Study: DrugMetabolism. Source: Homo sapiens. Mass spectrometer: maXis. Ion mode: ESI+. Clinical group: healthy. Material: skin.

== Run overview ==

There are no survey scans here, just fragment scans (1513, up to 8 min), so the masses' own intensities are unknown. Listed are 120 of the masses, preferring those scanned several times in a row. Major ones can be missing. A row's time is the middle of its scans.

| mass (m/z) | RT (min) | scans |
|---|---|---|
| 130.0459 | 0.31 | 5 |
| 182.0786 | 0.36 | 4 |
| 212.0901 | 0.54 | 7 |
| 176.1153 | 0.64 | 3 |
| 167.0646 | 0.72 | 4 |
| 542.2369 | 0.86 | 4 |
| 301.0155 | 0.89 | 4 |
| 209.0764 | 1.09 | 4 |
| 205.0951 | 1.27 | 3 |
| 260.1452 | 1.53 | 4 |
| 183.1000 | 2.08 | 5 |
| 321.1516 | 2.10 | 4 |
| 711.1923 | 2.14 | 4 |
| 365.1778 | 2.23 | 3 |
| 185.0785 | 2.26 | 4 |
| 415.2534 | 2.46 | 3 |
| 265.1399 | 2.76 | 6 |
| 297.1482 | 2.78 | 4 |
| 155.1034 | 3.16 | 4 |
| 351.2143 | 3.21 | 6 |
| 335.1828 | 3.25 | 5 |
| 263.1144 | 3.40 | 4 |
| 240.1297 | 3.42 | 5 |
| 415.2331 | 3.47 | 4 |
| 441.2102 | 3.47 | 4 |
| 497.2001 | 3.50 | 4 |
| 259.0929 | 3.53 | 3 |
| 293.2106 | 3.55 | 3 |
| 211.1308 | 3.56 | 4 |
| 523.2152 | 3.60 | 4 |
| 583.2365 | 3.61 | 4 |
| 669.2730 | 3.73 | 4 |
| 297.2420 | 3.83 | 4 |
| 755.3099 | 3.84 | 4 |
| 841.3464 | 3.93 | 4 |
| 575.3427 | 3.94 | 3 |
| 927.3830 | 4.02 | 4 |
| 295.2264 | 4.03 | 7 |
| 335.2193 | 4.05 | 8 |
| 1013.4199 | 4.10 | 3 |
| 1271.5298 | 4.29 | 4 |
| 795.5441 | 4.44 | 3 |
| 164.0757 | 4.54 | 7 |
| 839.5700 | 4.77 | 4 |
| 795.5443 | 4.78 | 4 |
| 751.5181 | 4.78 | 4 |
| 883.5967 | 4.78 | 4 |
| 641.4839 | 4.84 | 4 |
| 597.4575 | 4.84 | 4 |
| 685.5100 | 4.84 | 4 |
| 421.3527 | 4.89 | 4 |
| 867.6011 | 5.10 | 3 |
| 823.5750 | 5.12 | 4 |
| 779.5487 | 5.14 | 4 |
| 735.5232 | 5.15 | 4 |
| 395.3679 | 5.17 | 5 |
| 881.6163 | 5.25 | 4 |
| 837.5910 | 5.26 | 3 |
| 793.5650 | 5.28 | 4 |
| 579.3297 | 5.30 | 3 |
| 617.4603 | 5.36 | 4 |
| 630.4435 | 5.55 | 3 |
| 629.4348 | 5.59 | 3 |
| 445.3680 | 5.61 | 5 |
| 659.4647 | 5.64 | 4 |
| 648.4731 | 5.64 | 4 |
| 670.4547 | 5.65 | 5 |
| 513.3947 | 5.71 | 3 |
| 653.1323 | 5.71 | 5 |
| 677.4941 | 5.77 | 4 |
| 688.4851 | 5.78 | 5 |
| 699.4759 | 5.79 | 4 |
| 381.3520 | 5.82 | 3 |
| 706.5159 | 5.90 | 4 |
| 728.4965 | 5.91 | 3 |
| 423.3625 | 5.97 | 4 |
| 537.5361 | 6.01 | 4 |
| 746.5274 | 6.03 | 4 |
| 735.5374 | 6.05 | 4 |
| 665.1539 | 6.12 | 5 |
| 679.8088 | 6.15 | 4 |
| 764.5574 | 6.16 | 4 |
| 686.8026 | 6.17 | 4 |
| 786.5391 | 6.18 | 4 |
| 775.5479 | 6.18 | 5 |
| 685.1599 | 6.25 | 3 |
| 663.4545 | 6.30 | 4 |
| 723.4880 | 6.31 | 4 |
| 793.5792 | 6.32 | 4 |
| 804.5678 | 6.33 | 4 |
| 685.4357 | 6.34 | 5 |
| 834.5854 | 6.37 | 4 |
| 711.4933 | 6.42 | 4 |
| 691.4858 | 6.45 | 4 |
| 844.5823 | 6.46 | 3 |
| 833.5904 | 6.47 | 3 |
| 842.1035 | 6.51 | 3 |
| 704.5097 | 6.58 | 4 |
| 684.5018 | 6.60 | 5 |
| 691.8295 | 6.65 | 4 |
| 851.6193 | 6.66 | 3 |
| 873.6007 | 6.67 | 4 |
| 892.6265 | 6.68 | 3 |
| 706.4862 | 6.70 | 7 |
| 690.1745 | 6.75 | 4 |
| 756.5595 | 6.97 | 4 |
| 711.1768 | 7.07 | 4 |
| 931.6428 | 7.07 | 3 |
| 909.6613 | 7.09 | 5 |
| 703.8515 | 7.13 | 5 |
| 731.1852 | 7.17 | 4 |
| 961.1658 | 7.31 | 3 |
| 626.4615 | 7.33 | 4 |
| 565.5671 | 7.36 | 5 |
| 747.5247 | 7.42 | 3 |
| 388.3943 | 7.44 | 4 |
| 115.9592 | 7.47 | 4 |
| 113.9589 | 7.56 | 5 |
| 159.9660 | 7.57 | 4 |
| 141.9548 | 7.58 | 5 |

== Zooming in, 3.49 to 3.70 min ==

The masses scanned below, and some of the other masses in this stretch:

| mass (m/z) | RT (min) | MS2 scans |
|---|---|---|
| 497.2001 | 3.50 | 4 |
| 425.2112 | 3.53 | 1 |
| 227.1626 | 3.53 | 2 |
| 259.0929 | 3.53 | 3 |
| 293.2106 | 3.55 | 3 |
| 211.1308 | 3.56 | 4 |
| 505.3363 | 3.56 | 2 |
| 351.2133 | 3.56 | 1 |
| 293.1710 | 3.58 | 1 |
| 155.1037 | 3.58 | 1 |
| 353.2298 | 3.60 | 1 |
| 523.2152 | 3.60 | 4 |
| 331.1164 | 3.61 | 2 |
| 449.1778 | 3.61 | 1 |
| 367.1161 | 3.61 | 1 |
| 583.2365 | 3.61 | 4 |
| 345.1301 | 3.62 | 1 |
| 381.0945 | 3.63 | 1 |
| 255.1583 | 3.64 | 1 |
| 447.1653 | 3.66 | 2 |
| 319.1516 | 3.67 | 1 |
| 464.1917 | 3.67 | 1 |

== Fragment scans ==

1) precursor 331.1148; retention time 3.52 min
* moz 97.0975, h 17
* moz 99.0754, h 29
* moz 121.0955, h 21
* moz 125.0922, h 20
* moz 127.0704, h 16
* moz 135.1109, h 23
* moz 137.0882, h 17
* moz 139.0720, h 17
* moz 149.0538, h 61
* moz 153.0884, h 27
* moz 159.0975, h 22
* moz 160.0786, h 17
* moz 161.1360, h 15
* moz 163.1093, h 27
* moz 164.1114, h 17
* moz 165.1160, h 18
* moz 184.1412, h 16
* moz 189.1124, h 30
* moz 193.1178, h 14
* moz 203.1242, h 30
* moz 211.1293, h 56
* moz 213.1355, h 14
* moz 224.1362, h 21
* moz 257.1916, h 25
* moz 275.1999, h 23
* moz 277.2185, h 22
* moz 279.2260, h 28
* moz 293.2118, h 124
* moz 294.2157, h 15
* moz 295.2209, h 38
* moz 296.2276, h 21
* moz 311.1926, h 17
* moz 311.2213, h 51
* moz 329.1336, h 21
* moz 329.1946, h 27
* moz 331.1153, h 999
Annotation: Tentative composition C16H20NaO6+. This scan alone may not settle the call.

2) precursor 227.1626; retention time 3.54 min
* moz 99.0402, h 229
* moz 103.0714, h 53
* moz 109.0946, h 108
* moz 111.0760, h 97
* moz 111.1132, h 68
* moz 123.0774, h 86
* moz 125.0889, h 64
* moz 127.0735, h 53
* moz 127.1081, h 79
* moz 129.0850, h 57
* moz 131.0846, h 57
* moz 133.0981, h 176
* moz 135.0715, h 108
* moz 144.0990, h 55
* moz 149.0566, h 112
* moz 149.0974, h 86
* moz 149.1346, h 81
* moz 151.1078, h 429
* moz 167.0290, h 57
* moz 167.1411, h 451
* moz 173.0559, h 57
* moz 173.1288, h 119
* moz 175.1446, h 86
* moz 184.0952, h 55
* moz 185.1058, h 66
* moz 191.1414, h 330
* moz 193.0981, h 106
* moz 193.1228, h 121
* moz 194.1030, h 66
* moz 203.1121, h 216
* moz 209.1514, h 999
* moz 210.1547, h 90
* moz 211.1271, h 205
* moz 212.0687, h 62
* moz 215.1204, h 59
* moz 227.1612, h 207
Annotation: Tentative composition C13H23O3+. (p = 0.62).
Assigned peaks:
- 227.1612: C13H23O3+ precursor
- 209.1514: C13H21O2+
- 193.1228: C12H17O2+
- 191.1414: C13H19O+
- 167.1411: C11H19O+
- 131.0846: C10H11+
- 127.0735: C7H11O2+

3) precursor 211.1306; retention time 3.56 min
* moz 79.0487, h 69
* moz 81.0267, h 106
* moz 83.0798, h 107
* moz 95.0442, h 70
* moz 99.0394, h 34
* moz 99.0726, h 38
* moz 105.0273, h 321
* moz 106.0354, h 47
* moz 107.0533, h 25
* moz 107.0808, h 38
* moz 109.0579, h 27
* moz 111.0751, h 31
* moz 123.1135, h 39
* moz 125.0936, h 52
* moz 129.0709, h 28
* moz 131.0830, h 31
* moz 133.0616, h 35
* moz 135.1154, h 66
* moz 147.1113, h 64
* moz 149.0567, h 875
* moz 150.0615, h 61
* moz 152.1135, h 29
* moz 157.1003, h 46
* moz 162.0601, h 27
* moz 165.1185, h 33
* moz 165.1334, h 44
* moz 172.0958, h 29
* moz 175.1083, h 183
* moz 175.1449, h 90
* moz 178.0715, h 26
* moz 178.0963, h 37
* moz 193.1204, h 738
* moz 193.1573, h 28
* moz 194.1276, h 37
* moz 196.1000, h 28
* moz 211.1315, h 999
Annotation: Ion formula C12H19O3+; adduct and structure open. This scan alone may not settle the call.

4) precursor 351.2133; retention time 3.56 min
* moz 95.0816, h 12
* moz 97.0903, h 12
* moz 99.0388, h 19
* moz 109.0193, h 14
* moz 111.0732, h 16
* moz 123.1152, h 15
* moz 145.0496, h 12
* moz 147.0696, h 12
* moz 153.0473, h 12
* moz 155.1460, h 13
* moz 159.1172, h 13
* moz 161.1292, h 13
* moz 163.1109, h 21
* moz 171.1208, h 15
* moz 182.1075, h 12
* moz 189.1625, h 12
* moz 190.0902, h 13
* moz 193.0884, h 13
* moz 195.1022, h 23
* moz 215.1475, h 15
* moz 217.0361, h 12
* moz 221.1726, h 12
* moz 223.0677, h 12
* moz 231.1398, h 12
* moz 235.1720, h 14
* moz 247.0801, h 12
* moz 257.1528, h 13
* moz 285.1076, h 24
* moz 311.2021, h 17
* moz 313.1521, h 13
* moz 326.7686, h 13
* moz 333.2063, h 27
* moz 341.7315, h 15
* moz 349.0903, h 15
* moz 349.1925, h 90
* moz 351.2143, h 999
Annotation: Tentative composition C20H31O5+. This scan alone may not settle the call.

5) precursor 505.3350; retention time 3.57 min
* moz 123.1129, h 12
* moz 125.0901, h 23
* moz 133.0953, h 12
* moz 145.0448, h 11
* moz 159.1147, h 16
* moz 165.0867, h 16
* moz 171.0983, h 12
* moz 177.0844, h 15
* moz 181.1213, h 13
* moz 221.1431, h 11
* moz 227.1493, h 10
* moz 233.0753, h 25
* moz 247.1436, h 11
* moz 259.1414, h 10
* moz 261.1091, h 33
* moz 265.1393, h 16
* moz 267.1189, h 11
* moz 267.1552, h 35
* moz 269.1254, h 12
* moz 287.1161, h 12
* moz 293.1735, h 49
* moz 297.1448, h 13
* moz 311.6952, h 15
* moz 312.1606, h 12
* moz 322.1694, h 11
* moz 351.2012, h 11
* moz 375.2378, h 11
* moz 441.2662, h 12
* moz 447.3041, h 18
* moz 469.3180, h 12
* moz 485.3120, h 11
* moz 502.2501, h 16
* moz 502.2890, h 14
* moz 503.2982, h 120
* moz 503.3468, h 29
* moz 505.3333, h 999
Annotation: Tentative composition C24H50NaO9+. This ion alone may not settle the call.

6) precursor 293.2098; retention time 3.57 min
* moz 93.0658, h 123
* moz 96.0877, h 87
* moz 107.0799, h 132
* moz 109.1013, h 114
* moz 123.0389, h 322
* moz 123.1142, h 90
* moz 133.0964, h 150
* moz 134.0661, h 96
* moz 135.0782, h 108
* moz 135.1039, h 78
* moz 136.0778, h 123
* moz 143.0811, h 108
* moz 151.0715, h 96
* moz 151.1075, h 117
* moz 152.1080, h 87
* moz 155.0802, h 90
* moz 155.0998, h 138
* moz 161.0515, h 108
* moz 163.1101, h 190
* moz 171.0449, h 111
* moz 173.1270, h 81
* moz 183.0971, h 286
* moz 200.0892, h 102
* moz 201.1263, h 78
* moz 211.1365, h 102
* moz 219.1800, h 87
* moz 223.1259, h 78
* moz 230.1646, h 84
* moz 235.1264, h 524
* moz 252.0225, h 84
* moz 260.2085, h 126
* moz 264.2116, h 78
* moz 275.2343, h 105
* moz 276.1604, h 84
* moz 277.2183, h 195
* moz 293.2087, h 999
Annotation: Tentative composition C18H29O3+. This scan alone may not settle the call.

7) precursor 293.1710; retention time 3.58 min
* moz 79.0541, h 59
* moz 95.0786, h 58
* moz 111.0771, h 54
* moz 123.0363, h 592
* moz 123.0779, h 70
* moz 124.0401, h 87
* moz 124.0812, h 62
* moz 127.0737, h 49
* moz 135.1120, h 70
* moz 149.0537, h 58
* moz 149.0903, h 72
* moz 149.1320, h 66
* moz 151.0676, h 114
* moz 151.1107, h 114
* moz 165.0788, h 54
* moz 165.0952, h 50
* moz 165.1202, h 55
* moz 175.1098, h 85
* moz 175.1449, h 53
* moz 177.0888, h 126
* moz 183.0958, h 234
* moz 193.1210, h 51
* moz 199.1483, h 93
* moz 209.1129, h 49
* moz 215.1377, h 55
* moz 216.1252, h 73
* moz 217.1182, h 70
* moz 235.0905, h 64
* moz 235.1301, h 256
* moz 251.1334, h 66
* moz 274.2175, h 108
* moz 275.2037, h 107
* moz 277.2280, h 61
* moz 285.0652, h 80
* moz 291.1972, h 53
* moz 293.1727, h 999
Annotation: Fragments with one fitting formula: 149.0903 C5H13N2O3+, 79.0541 C6H7+.

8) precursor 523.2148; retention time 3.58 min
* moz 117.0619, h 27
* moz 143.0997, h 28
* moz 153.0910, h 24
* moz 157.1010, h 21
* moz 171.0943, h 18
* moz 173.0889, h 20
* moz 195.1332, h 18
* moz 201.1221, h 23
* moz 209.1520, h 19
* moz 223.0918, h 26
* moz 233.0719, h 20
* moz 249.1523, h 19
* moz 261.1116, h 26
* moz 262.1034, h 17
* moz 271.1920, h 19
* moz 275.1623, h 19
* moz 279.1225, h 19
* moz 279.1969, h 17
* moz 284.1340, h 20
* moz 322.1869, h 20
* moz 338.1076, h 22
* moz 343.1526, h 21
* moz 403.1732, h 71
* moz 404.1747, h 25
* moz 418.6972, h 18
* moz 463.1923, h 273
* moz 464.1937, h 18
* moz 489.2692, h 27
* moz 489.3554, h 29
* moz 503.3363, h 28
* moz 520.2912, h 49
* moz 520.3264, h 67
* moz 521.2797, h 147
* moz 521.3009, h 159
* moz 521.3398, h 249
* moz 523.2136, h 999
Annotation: Tentative composition C24H36NaO11+. This scan alone may not settle the call.

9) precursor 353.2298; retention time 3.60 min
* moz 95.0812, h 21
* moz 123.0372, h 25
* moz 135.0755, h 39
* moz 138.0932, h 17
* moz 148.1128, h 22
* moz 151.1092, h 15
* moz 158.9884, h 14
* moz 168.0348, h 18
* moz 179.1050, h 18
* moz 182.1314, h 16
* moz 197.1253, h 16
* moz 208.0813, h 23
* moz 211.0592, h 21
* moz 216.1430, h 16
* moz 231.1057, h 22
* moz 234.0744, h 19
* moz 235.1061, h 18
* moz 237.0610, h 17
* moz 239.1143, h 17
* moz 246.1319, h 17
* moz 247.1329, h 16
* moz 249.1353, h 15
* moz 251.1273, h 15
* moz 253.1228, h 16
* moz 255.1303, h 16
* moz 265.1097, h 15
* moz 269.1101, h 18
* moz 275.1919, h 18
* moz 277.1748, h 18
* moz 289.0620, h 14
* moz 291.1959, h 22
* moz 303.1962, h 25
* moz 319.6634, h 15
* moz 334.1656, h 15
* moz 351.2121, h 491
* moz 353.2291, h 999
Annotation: Tentative composition C20H33O5+. This ion alone may not settle the call.

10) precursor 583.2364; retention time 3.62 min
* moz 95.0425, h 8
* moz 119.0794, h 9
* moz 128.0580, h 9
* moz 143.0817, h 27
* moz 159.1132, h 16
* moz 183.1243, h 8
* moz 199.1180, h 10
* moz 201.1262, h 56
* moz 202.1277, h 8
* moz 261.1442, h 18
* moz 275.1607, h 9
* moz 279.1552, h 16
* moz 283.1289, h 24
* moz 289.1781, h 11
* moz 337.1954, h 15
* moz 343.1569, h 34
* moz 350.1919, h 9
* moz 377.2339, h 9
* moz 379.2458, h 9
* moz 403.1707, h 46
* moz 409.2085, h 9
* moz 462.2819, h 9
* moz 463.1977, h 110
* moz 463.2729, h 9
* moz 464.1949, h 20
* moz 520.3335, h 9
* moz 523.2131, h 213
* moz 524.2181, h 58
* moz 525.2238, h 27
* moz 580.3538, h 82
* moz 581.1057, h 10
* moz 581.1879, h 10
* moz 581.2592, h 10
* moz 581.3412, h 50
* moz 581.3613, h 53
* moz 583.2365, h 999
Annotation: Tentative composition C26H40NaO13+. This scan alone may not settle the call. (p = 0.77).
Assigned peaks:
- 583.2365: C26H40NaO13+ precursor
- 523.2131: C24H36NaO11+
- 463.1977: C24H31O9+
- 409.2085: C18H33O10+
- 403.1707: C20H28NaO7+
- 377.2339: C22H33O5+
- 343.1569: C13H27O10+
- 337.1954: C17H30NaO5+
- 261.1442: C14H22NaO3+

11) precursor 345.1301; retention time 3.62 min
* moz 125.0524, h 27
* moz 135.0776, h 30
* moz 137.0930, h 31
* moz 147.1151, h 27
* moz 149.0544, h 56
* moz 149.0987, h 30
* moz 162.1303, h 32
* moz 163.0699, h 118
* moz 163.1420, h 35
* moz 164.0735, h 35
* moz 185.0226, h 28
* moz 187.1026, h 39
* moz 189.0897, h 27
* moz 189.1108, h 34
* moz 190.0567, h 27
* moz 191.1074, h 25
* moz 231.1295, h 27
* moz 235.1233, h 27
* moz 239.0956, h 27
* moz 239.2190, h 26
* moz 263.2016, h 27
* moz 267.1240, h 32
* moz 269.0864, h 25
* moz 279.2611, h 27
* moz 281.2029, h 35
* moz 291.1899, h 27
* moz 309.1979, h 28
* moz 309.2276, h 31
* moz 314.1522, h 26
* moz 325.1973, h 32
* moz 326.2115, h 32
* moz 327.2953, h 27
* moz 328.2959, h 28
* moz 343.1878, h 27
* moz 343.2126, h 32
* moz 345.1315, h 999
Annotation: Tentative composition C17H22NaO6+. This scan alone may not settle the call.

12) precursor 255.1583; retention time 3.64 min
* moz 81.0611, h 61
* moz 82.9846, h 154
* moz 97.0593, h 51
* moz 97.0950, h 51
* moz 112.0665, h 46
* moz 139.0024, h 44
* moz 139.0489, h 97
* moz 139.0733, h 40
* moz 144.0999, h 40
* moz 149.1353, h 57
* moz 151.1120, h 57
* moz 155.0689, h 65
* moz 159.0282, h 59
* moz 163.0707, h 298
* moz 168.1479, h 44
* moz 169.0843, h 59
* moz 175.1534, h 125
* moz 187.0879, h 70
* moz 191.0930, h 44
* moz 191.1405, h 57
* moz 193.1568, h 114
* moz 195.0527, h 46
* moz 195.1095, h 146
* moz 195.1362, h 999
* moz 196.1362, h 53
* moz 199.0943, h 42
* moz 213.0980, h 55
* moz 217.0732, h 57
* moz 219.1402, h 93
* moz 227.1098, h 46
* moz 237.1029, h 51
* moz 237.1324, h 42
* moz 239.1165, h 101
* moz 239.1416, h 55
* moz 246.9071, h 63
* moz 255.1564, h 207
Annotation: Likely formula C14H22O4 ([M+H]+, ion C14H23O4+). This scan alone may not settle the call. (p = 0.73).
Assigned peaks:
- 255.1564: C14H23O4+ precursor
- 199.0943: C10H15O4+
- 195.1362: C12H19O2+
- 193.1568: C13H21O+
- 191.1405: C13H19O+
- 169.0843: C9H13O3+
- 155.0689: C8H11O3+
- 151.1120: C10H15O+
- 139.0733: C8H11O2+

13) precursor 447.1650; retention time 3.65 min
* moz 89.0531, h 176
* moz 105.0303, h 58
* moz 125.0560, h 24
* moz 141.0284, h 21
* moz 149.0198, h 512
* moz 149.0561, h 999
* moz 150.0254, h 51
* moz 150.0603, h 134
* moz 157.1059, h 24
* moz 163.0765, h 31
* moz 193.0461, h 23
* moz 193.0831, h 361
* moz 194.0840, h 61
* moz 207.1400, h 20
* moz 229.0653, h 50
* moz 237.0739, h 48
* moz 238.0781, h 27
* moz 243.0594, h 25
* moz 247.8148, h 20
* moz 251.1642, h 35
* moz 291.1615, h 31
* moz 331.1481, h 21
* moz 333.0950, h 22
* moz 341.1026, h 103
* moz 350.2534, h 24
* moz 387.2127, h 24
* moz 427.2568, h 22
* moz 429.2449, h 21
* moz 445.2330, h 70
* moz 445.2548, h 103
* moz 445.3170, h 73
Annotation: Tentative composition C23H27O9+. This scan alone may not settle the call. Much of the strong signal is not assigned to this ion.

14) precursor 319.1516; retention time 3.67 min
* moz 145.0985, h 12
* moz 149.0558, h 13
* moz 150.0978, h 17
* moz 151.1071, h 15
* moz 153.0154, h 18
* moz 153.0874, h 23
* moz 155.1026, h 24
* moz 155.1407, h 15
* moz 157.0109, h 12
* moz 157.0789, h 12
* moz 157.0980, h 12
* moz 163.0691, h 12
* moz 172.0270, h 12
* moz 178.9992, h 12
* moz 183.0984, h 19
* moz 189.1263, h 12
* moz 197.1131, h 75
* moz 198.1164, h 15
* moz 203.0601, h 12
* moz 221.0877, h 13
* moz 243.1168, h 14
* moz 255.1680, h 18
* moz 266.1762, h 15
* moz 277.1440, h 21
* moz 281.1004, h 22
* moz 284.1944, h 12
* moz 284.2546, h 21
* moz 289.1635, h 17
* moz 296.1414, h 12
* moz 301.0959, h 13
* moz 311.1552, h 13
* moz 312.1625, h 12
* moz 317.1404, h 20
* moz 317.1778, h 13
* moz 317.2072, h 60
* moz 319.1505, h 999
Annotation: Tentative composition C16H24NaO5+.

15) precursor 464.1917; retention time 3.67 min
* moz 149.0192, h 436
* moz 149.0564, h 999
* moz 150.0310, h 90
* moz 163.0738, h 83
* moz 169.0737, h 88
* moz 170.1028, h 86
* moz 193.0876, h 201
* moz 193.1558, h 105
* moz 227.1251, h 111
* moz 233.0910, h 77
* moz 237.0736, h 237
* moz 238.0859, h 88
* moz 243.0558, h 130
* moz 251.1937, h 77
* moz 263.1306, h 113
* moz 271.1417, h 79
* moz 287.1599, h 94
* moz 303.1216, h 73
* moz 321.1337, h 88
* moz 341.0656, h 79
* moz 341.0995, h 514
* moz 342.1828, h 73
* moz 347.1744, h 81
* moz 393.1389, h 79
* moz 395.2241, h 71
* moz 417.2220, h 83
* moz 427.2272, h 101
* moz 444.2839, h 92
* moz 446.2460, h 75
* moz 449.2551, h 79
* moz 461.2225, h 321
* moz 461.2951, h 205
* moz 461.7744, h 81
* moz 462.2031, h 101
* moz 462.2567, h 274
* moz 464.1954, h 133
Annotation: Tentative composition C23H30NO9+. This ion alone may not settle the call. Much of the strong signal is not assigned to this ion.

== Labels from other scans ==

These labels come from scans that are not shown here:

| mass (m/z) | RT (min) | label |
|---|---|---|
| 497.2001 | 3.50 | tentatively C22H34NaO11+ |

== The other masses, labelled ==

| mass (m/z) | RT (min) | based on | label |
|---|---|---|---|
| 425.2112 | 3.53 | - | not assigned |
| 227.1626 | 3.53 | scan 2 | tentatively C13H23O3+ |
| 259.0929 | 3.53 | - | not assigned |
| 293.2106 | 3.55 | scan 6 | tentatively C18H29O3+ |
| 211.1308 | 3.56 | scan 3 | probably C12H19O3+ |
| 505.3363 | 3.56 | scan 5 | tentatively C24H50NaO9+ |
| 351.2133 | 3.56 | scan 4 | tentatively C20H31O5+ |
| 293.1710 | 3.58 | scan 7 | not assigned |
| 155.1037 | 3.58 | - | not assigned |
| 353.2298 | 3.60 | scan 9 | tentatively C20H33O5+ |
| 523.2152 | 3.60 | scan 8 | tentatively C24H36NaO11+ |
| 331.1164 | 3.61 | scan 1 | tentatively C16H20NaO6+ |
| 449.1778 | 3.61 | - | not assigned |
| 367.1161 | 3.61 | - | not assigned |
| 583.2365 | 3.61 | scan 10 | tentatively C26H40NaO13+ |
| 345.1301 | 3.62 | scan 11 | tentatively C17H22NaO6+ |
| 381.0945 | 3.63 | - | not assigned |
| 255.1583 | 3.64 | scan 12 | probably C14H22O4 [M+H]+ |
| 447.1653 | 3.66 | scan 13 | tentatively C23H27O9+ (the spectrum may be mixed) |
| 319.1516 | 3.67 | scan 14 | tentatively C16H24NaO5+ |
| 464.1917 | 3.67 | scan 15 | tentatively C23H30NO9+ (the spectrum may be mixed) |